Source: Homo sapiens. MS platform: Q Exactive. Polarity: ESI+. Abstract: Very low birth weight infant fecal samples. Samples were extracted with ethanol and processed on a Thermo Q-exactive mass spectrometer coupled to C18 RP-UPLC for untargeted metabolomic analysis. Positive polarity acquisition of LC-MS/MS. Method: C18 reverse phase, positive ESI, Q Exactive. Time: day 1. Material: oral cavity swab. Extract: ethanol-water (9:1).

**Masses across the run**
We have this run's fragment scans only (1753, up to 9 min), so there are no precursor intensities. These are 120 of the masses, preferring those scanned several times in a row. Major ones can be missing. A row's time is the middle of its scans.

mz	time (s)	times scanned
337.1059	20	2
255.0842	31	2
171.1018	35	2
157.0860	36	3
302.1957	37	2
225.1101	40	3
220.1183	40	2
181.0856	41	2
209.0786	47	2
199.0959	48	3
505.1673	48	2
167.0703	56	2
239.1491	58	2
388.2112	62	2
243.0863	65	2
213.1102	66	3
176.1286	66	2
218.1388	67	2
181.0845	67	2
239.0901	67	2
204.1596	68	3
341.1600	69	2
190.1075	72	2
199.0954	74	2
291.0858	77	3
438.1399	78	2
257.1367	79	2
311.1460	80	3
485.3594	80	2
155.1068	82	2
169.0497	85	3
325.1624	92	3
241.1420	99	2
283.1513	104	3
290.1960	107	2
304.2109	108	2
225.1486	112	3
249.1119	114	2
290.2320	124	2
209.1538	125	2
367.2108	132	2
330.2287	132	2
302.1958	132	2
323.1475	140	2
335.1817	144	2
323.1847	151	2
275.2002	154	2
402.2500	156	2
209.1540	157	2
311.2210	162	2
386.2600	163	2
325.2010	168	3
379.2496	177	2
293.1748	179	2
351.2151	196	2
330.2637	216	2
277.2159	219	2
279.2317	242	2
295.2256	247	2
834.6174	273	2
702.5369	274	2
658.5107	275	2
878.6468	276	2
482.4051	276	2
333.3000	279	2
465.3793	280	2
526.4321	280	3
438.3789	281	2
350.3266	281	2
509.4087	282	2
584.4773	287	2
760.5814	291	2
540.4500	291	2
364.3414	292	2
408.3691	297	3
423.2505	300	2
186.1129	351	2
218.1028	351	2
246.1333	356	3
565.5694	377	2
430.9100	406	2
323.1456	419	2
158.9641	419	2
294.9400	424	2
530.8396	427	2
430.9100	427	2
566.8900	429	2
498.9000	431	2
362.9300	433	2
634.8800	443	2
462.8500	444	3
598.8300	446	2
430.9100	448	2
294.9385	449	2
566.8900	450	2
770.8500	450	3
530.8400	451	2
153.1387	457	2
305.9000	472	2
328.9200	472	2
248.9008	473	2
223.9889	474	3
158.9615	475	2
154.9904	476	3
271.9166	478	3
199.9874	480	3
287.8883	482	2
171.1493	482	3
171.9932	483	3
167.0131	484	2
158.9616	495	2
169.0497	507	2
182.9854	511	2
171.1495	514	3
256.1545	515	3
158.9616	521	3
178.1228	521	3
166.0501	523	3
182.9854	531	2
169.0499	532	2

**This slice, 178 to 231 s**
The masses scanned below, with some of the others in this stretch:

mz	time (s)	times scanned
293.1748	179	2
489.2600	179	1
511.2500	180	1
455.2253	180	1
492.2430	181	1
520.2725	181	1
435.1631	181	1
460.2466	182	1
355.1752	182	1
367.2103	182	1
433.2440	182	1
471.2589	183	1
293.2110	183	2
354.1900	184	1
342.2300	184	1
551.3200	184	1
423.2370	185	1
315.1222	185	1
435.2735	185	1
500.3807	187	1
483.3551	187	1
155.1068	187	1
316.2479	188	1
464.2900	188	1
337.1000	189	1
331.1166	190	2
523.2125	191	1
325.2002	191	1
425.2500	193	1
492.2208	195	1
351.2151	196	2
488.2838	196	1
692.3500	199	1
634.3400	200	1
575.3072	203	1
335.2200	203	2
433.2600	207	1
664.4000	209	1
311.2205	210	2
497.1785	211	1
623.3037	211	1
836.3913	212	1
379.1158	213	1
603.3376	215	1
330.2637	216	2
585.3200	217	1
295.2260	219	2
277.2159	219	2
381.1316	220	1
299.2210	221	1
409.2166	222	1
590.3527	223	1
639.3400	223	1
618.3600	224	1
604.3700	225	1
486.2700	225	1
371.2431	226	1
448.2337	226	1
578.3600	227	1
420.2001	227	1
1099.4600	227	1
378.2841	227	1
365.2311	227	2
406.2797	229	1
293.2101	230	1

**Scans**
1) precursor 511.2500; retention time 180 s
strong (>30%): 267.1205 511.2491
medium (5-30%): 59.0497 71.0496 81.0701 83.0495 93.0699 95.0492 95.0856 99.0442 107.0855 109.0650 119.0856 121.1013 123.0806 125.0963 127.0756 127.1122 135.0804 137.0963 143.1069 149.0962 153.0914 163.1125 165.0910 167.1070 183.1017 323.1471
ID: Tentative composition C24H40NaO10+.
Peak assignments:
  59.0497: C3H7O+
  71.0496: C4H7O+
  81.0701: C6H9+
  83.0495: C5H7O+
  93.0699: C7H9+
  95.0492: C6H7O+
  95.0856: C7H11+
  99.0442: C5H7O2+
  107.0855: C8H11+
  109.0650: C7H9O+
  119.0856: C9H11+
  121.1013: C9H13+
  125.0963: C8H13O+
  127.0756: C7H11O2+
  127.1122: C8H15O+
  135.0804: C9H11O+
  137.0963: C9H13O+
  143.1069: C8H15O2+
  149.0962: C10H13O+
  153.0914: C9H13O2+
  163.1125: C11H15O+
  165.0910: C10H13O2+
  167.1070: C10H15O2+
  183.1017: C10H15O3+
  267.1205: C12H20NaO5+
  323.1471: C15H24NaO6+
  511.2491: C24H40NaO10+ (precursor)

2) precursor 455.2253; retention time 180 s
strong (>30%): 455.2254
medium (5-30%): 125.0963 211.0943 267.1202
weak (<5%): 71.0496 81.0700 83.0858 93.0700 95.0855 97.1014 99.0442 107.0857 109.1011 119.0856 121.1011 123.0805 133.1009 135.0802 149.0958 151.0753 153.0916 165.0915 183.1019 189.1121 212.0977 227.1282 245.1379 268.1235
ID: Tentative composition C21H36NaO9+.
Peak assignments:
  71.0496: C4H7O+
  81.0700: C6H9+
  83.0858: C6H11+
  93.0700: C7H9+
  95.0855: C7H11+
  97.1014: C7H13+
  99.0442: C5H7O2+
  107.0857: C8H11+
  109.1011: C8H13+
  119.0856: C9H11+
  121.1011: C9H13+
  125.0963: C8H13O+
  133.1009: C10H13+
  135.0802: C9H11O+
  149.0958: C10H13O+
  151.0753: C9H11O2+
  153.0916: C9H13O2+
  165.0915: C10H13O2+
  183.1019: C10H15O3+
  189.1121: C9H17O4+
  211.0943: C9H16NaO4+
  227.1282: C12H19O4+
  245.1379: C12H21O5+
  267.1202: C12H20NaO5+
  455.2254: C21H36NaO9+ (precursor)

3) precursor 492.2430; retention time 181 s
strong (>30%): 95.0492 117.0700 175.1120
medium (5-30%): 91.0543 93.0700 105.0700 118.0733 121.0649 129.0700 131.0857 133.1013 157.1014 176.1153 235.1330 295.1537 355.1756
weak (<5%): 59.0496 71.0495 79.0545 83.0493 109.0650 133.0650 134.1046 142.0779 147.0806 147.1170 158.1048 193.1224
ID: C22H38NO11+; most likely C22H34O11 as [M+NH4]+. No structure assigned.
Peak assignments:
  71.0495: C4H7O+
  79.0545: C6H7+
  91.0543: C7H7+
  93.0700: C7H9+
  95.0492: C6H7O+
  105.0700: C8H9+
  117.0700: C9H9+
  121.0649: C8H9O+
  129.0700: C10H9+
  131.0857: C10H11+
  133.1013: C10H13+
  147.0806: C10H11O+
  157.1014: C12H13+
  175.1120: C12H15O+
  235.1330: C14H19O3+
  295.1537: C16H23O5+
  355.1756: C18H27O7+

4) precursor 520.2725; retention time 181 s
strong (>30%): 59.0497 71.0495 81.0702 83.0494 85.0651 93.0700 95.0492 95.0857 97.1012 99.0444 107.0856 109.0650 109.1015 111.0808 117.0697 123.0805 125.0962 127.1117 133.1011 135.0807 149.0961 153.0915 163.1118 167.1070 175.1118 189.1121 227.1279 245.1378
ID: Tentative composition C26H43NNaO6S+. This ion alone may not settle the call.
Peak assignments:
  59.0497: C3H7O+
  71.0495: C4H7O+
  81.0702: C6H9+
  83.0494: C5H7O+
  85.0651: C5H9O+
  93.0700: C7H9+
  95.0492: C6H7O+
  95.0857: C7H11+
  97.1012: C7H13+
  99.0444: C5H7O2+
  107.0856: C8H11+
  109.0650: C7H9O+
  109.1015: C8H13+
  111.0808: C7H11O+
  117.0697: C9H9+
  125.0962: C8H13O+
  127.1117: C8H15O+
  133.1011: C10H13+
  135.0807: C9H11O+
  149.0961: C10H13O+
  153.0915: C9H13O2+
  163.1118: C11H15O+
  167.1070: C10H15O2+
  175.1118: C12H15O+
  189.1121: C9H17O4+
  227.1279: C12H19O4+
  245.1378: C12H21O5+

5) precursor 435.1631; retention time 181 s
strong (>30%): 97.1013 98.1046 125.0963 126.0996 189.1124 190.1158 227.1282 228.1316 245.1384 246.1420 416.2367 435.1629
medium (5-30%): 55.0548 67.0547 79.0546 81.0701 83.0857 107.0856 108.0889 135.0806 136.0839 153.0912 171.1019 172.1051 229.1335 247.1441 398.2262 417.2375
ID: Low-mass fragments fit 107.0856 C8H11+, 97.1013 C7H13+, 83.0857 C6H11+, 81.0701 C6H9+, 79.0546 C6H7+, 67.0547 C5H7+, 55.0548 C4H7+. No formula scored well. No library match.

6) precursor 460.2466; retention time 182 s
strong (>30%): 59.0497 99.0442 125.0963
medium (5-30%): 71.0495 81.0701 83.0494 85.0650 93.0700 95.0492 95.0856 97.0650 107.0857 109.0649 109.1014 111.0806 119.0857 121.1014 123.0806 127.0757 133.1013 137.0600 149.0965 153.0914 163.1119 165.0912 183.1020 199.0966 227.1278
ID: Low-mass fragments fit 149.0965 C10H13O+, 133.1013 C10H13+, 127.0757 C7H11O2+, 121.1014 C9H13+, 119.0857 C9H11+, 109.1014 C8H13+, 107.0857 C8H11+, 97.0650 C6H9O+, 95.0856 C7H11+, 93.0700 C7H9+, 85.0650 C5H9O+, 83.0494 C5H7O+, 81.0701 C6H9+, 71.0495 C4H7O+, 59.0497 C3H7O+. Formula candidates: C22H39NO7P+, score 0.30. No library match.

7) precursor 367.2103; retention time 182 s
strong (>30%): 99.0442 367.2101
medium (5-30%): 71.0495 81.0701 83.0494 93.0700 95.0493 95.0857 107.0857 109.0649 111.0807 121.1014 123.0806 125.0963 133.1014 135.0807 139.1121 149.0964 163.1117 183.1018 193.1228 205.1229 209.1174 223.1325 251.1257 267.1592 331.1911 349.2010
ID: Tentative composition C18H32NaO6+.
Peak assignments:
  71.0495: C4H7O+
  81.0701: C6H9+
  83.0494: C5H7O+
  93.0700: C7H9+
  95.0493: C6H7O+
  95.0857: C7H11+
  99.0442: C5H7O2+
  107.0857: C8H11+
  109.0649: C7H9O+
  111.0807: C7H11O+
  121.1014: C9H13+
  125.0963: C8H13O+
  133.1014: C10H13+
  135.0807: C9H11O+
  139.1121: C9H15O+
  149.0964: C10H13O+
  163.1117: C11H15O+
  183.1018: C10H15O3+
  193.1228: C12H17O2+
  209.1174: C12H17O3+
  223.1325: C13H19O3+
  251.1257: C12H20NaO4+
  267.1592: C15H23O4+
  367.2101: C18H32NaO6+ (precursor)

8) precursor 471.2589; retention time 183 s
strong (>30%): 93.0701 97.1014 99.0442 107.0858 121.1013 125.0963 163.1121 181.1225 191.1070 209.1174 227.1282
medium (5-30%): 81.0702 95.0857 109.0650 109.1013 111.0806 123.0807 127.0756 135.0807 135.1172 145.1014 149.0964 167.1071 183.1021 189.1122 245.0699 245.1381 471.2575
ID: Tentative composition C24H39O9+.
Peak assignments:
  81.0702: C6H9+
  93.0701: C7H9+
  95.0857: C7H11+
  97.1014: C7H13+
  99.0442: C5H7O2+
  107.0858: C8H11+
  109.0650: C7H9O+
  109.1013: C8H13+
  111.0806: C7H11O+
  121.1013: C9H13+
  125.0963: C8H13O+
  127.0756: C7H11O2+
  135.0807: C9H11O+
  135.1172: C10H15+
  145.1014: C11H13+
  149.0964: C10H13O+
  163.1121: C11H15O+
  167.1071: C10H15O2+
  181.1225: C11H17O2+
  183.1021: C10H15O3+
  189.1122: C9H17O4+
  191.1070: C12H15O2+
  209.1174: C12H17O3+
  227.1282: C12H19O4+
  245.1381: C12H21O5+
  471.2575: C24H39O9+ (precursor)

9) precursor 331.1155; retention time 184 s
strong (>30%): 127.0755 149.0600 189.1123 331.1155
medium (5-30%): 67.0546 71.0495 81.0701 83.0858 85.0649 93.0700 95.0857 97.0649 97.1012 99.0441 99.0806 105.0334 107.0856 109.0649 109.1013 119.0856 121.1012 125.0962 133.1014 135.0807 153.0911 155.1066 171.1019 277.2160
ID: C16H20NaO6+; most likely C16H20O6 as [M+Na]+. No structure assigned. This ion alone may not settle the call.
Peak assignments:
  67.0546: C5H7+
  71.0495: C4H7O+
  81.0701: C6H9+
  83.0858: C6H11+
  85.0649: C5H9O+
  93.0700: C7H9+
  95.0857: C7H11+
  97.0649: C6H9O+
  97.1012: C7H13+
  99.0441: C5H7O2+
  99.0806: C6H11O+
  105.0334: C7H5O+
  107.0856: C8H11+
  109.0649: C7H9O+
  109.1013: C8H13+
  119.0856: C9H11+
  121.1012: C9H13+
  125.0962: C8H13O+
  127.0755: C7H11O2+
  133.1014: C10H13+
  135.0807: C9H11O+
  149.0600: C9H9O2+
  153.0911: C9H13O2+
  155.1066: C9H15O2+
  171.1019: C9H15O3+
  189.1123: C9H17O4+
  331.1155: C16H20NaO6+ (precursor)

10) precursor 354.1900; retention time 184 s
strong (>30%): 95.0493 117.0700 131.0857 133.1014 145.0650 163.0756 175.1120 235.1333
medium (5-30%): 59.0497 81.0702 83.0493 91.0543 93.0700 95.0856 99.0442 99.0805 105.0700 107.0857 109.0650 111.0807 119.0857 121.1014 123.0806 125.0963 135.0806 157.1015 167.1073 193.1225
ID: Tentative composition C16H29NNaO6+. This ion alone may not settle the call.
Peak assignments:
  59.0497: C3H7O+
  81.0702: C6H9+
  83.0493: C5H7O+
  91.0543: C7H7+
  93.0700: C7H9+
  95.0493: C6H7O+
  95.0856: C7H11+
  99.0442: C5H7O2+
  99.0805: C6H11O+
  105.0700: C8H9+
  107.0857: C8H11+
  109.0650: C7H9O+
  111.0807: C7H11O+
  117.0700: C9H9+
  119.0857: C9H11+
  121.1014: C9H13+
  125.0963: C8H13O+
  131.0857: C10H11+
  133.1014: C10H13+
  135.0806: C9H11O+
  145.0650: C10H9O+
  157.1015: C12H13+
  163.0756: C10H11O2+
  167.1073: C10H15O2+
  175.1120: C12H15O+
  193.1225: C12H17O2+
  235.1333: C14H19O3+

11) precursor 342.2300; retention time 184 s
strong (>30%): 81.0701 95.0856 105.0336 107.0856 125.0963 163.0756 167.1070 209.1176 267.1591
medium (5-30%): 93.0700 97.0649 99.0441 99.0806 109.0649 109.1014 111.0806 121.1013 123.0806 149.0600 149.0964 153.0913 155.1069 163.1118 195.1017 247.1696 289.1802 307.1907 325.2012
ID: C18H32NO5+; most likely C18H28O5 as [M+NH4]+. No structure assigned. This scan alone may not settle the call.
Peak assignments:
  81.0701: C6H9+
  93.0700: C7H9+
  95.0856: C7H11+
  97.0649: C6H9O+
  99.0441: C5H7O2+
  99.0806: C6H11O+
  105.0336: C7H5O+
  107.0856: C8H11+
  109.0649: C7H9O+
  109.1014: C8H13+
  111.0806: C7H11O+
  121.1013: C9H13+
  125.0963: C8H13O+
  149.0600: C9H9O2+
  149.0964: C10H13O+
  153.0913: C9H13O2+
  155.1069: C9H15O2+
  163.0756: C10H11O2+
  163.1118: C11H15O+
  167.1070: C10H15O2+
  195.1017: C11H15O3+
  209.1176: C12H17O3+
  247.1696: C16H23O2+
  267.1591: C15H23O4+ (C3H9NO lost)
  289.1802: C18H25O3+ (2 H2O + NH3 lost)
  307.1907: C18H27O4+ (H2O + NH3 lost)
  325.2012: C18H29O5+ (NH3 lost)

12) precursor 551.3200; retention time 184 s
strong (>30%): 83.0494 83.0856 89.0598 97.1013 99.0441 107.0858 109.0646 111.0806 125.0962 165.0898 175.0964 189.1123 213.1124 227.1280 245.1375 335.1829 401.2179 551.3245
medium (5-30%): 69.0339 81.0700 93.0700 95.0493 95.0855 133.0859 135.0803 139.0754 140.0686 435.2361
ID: Low-mass fragments fit 107.0858 C8H11+, 97.1013 C7H13+, 95.0855 C7H11+, 93.0700 C7H9+, 89.0598 C4H9O2+, 83.0856 C6H11+, 83.0494 C5H7O+, 81.0700 C6H9+, 69.0339 C4H5O+. Commonly read as 89.0598 (polyethylene glycol unit), though other structures fit. No formula scored well. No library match.

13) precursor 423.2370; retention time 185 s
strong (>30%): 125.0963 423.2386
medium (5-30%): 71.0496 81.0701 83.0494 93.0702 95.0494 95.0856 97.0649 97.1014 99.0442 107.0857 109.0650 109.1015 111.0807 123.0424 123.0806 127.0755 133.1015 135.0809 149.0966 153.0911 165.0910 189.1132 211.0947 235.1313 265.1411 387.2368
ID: C21H36NaO7+; most likely C21H36O7 as [M+Na]+. No structure assigned. This scan alone may not settle the call.
Peak assignments:
  71.0496: C4H7O+
  81.0701: C6H9+
  83.0494: C5H7O+
  93.0702: C7H9+
  95.0494: C6H7O+
  95.0856: C7H11+
  97.0649: C6H9O+
  97.1014: C7H13+
  99.0442: C5H7O2+
  107.0857: C8H11+
  109.0650: C7H9O+
  109.1015: C8H13+
  111.0807: C7H11O+
  123.0424: C5H8NaO2+
  125.0963: C8H13O+
  127.0755: C7H11O2+
  133.1015: C10H13+
  135.0809: C9H11O+
  149.0966: C10H13O+
  153.0911: C9H13O2+
  165.0910: C10H13O2+
  189.1132: C9H17O4+
  211.0947: C9H16NaO4+
  235.1313: C12H20NaO3+
  265.1411: C13H22NaO4+
  423.2386: C21H36NaO7+ (precursor)

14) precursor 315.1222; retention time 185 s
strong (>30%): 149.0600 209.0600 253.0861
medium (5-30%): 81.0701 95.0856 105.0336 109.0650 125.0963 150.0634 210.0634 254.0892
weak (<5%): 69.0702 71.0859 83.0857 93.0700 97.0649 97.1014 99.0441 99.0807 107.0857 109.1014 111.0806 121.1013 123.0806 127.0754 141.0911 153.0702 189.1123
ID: [M+H]+ of C18H18O5; a weak lead is Diethylene glycol dibenzoate, O=C(OCCOCCOC(=O)c1ccccc1)c1ccccc1 or something close to it.
Peak assignments:
  81.0701: C6H9+
  93.0700: C7H9+
  95.0856: C7H11+
  99.0441: C5H7O2+
  99.0807: C6H11O+
  105.0336: C7H5O+
  109.0650: C7H9O+
  109.1014: C8H13+
  125.0963: C8H13O+
  141.0911: C8H13O2+
  149.0600: C9H9O2+
  153.0702: C12H9+
  209.0600: C14H9O2+
  253.0861: C16H13O3+ (C2H6O2 lost)

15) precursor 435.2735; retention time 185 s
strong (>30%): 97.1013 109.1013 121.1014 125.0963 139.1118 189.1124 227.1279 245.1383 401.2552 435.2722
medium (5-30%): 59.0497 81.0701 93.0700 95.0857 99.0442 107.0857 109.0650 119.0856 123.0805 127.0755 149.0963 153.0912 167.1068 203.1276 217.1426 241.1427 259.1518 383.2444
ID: Low-mass fragments fit 121.1014 C9H13+, 119.0856 C9H11+, 109.1013 C8H13+, 109.0650 C7H9O+, 107.0857 C8H11+, 97.1013 C7H13+, 95.0857 C7H11+, 93.0700 C7H9+, 81.0701 C6H9+, 59.0497 C3H7O+. No formula scored well. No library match.

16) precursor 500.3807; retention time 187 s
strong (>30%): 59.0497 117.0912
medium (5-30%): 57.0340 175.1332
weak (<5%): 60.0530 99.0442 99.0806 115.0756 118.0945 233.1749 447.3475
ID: Likely PPG (8), CC(O)COC(C)COC(C)COC(C)COC(C)COC(C)COC(C)COC(C)CO (C24H50O9, [M+NH4]+).
Peak assignments:
  57.0340: C3H5O+
  59.0497: C3H7O+
  115.0756: C6H11O2+
  117.0912: C6H13O2+
  175.1332: C9H19O3+
  233.1749: C12H25O4+
Possible structures for C24H50O9 [M+NH4]+ (probability):
  PPG (8), CC(O)COC(C)COC(C)COC(C)COC(C)COC(C)COC(C)COC(C)CO: 72%
  CC(O)COC(C)COC(C)COC(C)COCC(C)OCC(C)OCC(C)OCC(C)O: 6%
  none of these: 22%

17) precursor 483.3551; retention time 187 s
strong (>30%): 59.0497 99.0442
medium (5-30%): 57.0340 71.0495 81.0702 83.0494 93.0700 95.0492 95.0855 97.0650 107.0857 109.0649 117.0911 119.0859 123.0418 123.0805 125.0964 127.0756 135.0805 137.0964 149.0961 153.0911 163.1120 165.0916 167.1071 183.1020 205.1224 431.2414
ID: Appears at about the same time as scan 16, and the two masses fit one molecule, C24H50O9, as [M+NH4]+ there and [M+H]+ here. Tentatively PPG (8), CC(O)COC(C)COC(C)COC(C)COC(C)COC(C)COC(C)COC(C)CO (C24H50O9, [M+H]+). This scan alone may not settle the call.
Peak assignments:
  57.0340: C3H5O+
  59.0497: C3H7O+
  71.0495: C4H7O+
  81.0702: C6H9+
  83.0494: C5H7O+
  93.0700: C7H9+
  95.0492: C6H7O+
  95.0855: C7H11+
  97.0650: C6H9O+
  99.0442: C5H7O2+
  107.0857: C8H11+
  109.0649: C7H9O+
  117.0911: C6H13O2+
  119.0859: C9H11+
  125.0964: C8H13O+
  127.0756: C7H11O2+
  135.0805: C9H11O+
  137.0964: C9H13O+
  149.0961: C10H13O+
  153.0911: C9H13O2+
  163.1120: C11H15O+
  165.0916: C10H13O2+
  167.1071: C10H15O2+
  183.1020: C10H15O3+
  205.1224: C13H17O2+
Possible structures for C24H50O9 [M+H]+ (probability):
  PPG (8), CC(O)COC(C)COC(C)COC(C)COC(C)COC(C)COC(C)COC(C)CO: 68%
  none of these: 32%

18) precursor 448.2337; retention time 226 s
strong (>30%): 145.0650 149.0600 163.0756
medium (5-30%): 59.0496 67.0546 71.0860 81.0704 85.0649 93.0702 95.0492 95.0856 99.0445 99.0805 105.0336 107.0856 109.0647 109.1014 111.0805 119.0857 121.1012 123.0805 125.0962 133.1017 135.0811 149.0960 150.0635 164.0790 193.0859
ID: C24H34NO7+; most likely C24H30O7 as [M+NH4]+. No structure assigned. This scan alone may not settle the call.
Peak assignments:
  59.0496: C3H7O+
  67.0546: C5H7+
  71.0860: C5H11+
  81.0704: C6H9+
  85.0649: C5H9O+
  93.0702: C7H9+
  95.0492: C6H7O+
  95.0856: C7H11+
  99.0445: C5H7O2+
  99.0805: C6H11O+
  105.0336: C7H5O+
  107.0856: C8H11+
  109.0647: C7H9O+
  109.1014: C8H13+
  111.0805: C7H11O+
  119.0857: C9H11+
  121.1012: C9H13+
  125.0962: C8H13O+
  133.1017: C10H13+
  135.0811: C9H11O+
  145.0650: C10H9O+
  149.0600: C9H9O2+
  149.0960: C10H13O+
  163.0756: C10H11O2+
  193.0859: C11H13O3+

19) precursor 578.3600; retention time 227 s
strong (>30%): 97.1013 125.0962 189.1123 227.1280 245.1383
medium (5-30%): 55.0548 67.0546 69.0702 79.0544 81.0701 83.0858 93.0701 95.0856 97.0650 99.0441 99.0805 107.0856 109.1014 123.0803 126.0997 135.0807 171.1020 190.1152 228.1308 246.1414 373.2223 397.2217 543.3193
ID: Low-mass fragments fit 171.1020 C9H15O3+, 135.0807 C9H11O+, 109.1014 C8H13+, 107.0856 C8H11+, 97.1013 C7H13+, 95.0856 C7H11+, 93.0701 C7H9+, 83.0858 C6H11+, 81.0701 C6H9+, 79.0544 C6H7+, 69.0702 C5H9+, 67.0546 C5H7+, 55.0548 C4H7+. No formula scored well. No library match.

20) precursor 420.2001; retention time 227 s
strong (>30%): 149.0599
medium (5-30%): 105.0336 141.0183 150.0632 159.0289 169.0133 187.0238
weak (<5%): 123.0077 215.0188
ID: Likely 2-[2-[2-(2-benzoyloxyethoxy)ethoxy]ethoxy]ethyl benzoate, O=C(OCCOCCOCCOCCOC(=O)c1ccccc1)c1ccccc1 (C22H26O7, [M+NH4]+).
Peak assignments:
  105.0336: C7H5O+ benzoyl
  141.0183: C6H5O4+
  149.0599: C9H9O2+ (piece *CCOC(=O)c1ccccc1)
  159.0289: C6H7O5+
  169.0133: C7H5O5+
  187.0238: C7H7O6+
  215.0188: C8H7O7+
Possible structures for C22H26O7 [M+NH4]+ (probability):
  2-[2-[2-(2-benzoyloxyethoxy)ethoxy]ethoxy]ethyl benzoate, O=C(OCCOCCOCCOCCOC(=O)c1ccccc1)c1ccccc1: 74%
  none of these: 26%

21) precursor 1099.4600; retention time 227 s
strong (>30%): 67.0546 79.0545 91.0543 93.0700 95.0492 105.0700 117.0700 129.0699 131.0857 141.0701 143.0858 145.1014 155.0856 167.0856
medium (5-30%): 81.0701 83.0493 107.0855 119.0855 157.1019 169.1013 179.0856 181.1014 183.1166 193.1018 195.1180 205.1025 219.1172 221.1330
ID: Low-mass fragments fit 169.1013 C13H13+, 157.1019 C12H13+, 155.0856 C12H11+, 145.1014 C11H13+, 143.0858 C11H11+, 141.0701 C11H9+, 131.0857 C10H11+, 129.0699 C10H9+, 119.0855 C9H11+, 117.0700 C9H9+, 107.0855 C8H11+, 105.0700 C8H9+, 93.0700 C7H9+, 91.0543 C7H7+, 83.0493 C5H7O+, 81.0701 C6H9+, 79.0545 C6H7+, 67.0546 C5H7+. Commonly read as 91.0543 (benzyl or tropylium), though other structures fit. No formula scored well. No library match.

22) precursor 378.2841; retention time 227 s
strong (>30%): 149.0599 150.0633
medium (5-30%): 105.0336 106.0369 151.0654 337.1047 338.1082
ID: Tentative composition C19H40NO6+.
Peak assignments:
  105.0336: C7H5O+
  149.0599: C9H9O2+

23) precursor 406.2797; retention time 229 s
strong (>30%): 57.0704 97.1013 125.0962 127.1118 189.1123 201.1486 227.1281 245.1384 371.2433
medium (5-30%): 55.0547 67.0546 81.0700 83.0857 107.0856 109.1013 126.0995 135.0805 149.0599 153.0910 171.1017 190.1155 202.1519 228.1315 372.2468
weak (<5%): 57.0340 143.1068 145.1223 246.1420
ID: Tentative composition C20H40NO7+.
Peak assignments:
  55.0547: C4H7+
  57.0340: C3H5O+
  57.0704: C4H9+
  67.0546: C5H7+
  81.0700: C6H9+
  83.0857: C6H11+
  97.1013: C7H13+
  107.0856: C8H11+
  109.1013: C8H13+
  125.0962: C8H13O+
  127.1118: C8H15O+
  135.0805: C9H11O+
  143.1068: C8H15O2+
  145.1223: C8H17O2+
  149.0599: C9H9O2+
  153.0910: C9H13O2+
  171.1017: C9H15O3+
  189.1123: C9H17O4+
  201.1486: C11H21O3+
  245.1384: C12H21O5+
  371.2433: C20H35O6+ (H2O + NH3 lost)

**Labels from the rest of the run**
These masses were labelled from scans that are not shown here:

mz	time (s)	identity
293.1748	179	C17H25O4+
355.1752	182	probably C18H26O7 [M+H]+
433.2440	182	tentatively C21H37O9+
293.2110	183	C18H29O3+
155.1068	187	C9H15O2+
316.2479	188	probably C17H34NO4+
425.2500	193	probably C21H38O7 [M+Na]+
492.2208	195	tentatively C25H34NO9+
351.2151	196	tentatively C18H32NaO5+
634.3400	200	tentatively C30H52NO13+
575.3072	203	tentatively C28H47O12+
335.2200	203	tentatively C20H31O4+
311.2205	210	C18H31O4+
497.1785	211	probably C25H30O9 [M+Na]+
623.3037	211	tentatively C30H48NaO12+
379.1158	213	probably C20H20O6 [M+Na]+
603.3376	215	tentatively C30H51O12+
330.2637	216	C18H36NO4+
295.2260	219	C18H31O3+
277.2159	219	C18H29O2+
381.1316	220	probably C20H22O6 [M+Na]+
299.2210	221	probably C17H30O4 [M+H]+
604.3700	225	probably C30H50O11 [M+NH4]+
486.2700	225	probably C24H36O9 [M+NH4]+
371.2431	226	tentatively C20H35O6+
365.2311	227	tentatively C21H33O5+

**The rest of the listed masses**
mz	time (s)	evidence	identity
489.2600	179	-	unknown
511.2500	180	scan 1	tentatively C24H40NaO10+
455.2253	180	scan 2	tentatively C21H36NaO9+
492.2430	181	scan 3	probably C22H34O11 [M+NH4]+
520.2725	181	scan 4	tentatively C26H43NNaO6S+
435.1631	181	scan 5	unknown
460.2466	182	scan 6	unknown
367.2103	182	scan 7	tentatively C18H32NaO6+
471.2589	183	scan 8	tentatively C24H39O9+
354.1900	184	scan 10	tentatively C16H29NNaO6+
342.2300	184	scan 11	probably C18H28O5 [M+NH4]+
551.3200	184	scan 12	unknown
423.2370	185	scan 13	probably C21H36O7 [M+Na]+
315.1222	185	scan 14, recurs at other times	tentatively Diethylene glycol dibenzoate or an isomer, C18H18O5 [M+H]+, usually a lab contaminant (perhaps background, or a peak's tail)
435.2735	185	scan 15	unknown
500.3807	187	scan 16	likely PPG (8), C24H50O9 [M+NH4]+, usually a lab contaminant
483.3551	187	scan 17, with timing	probably [M+H]+ of the molecule that gives 500.3807 (likely PPG (8)), usually a lab contaminant
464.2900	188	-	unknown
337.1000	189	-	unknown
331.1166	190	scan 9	probably C16H20O6 [M+Na]+
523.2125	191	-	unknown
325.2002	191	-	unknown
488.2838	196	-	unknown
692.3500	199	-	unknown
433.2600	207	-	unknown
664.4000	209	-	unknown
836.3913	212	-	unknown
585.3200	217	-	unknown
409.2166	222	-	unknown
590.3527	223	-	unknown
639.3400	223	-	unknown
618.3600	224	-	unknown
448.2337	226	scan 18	probably C24H30O7 [M+NH4]+
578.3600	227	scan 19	unknown
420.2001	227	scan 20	likely 2-[2-[2-(2-benzoyloxyethoxy)ethoxy]ethoxy]ethyl benzoate, C22H26O7 [M+NH4]+, usually a lab contaminant
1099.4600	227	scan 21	unknown
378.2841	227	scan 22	tentatively C19H40NO6+
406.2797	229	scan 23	tentatively C20H40NO7+
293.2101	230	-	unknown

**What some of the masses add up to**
- At 187 s, 2 masses probably come from one molecule, likely PPG (8) (C24H50O9), usually a lab contaminant: 500.3807 [M+NH4]+ and 483.3551 [M+H]+.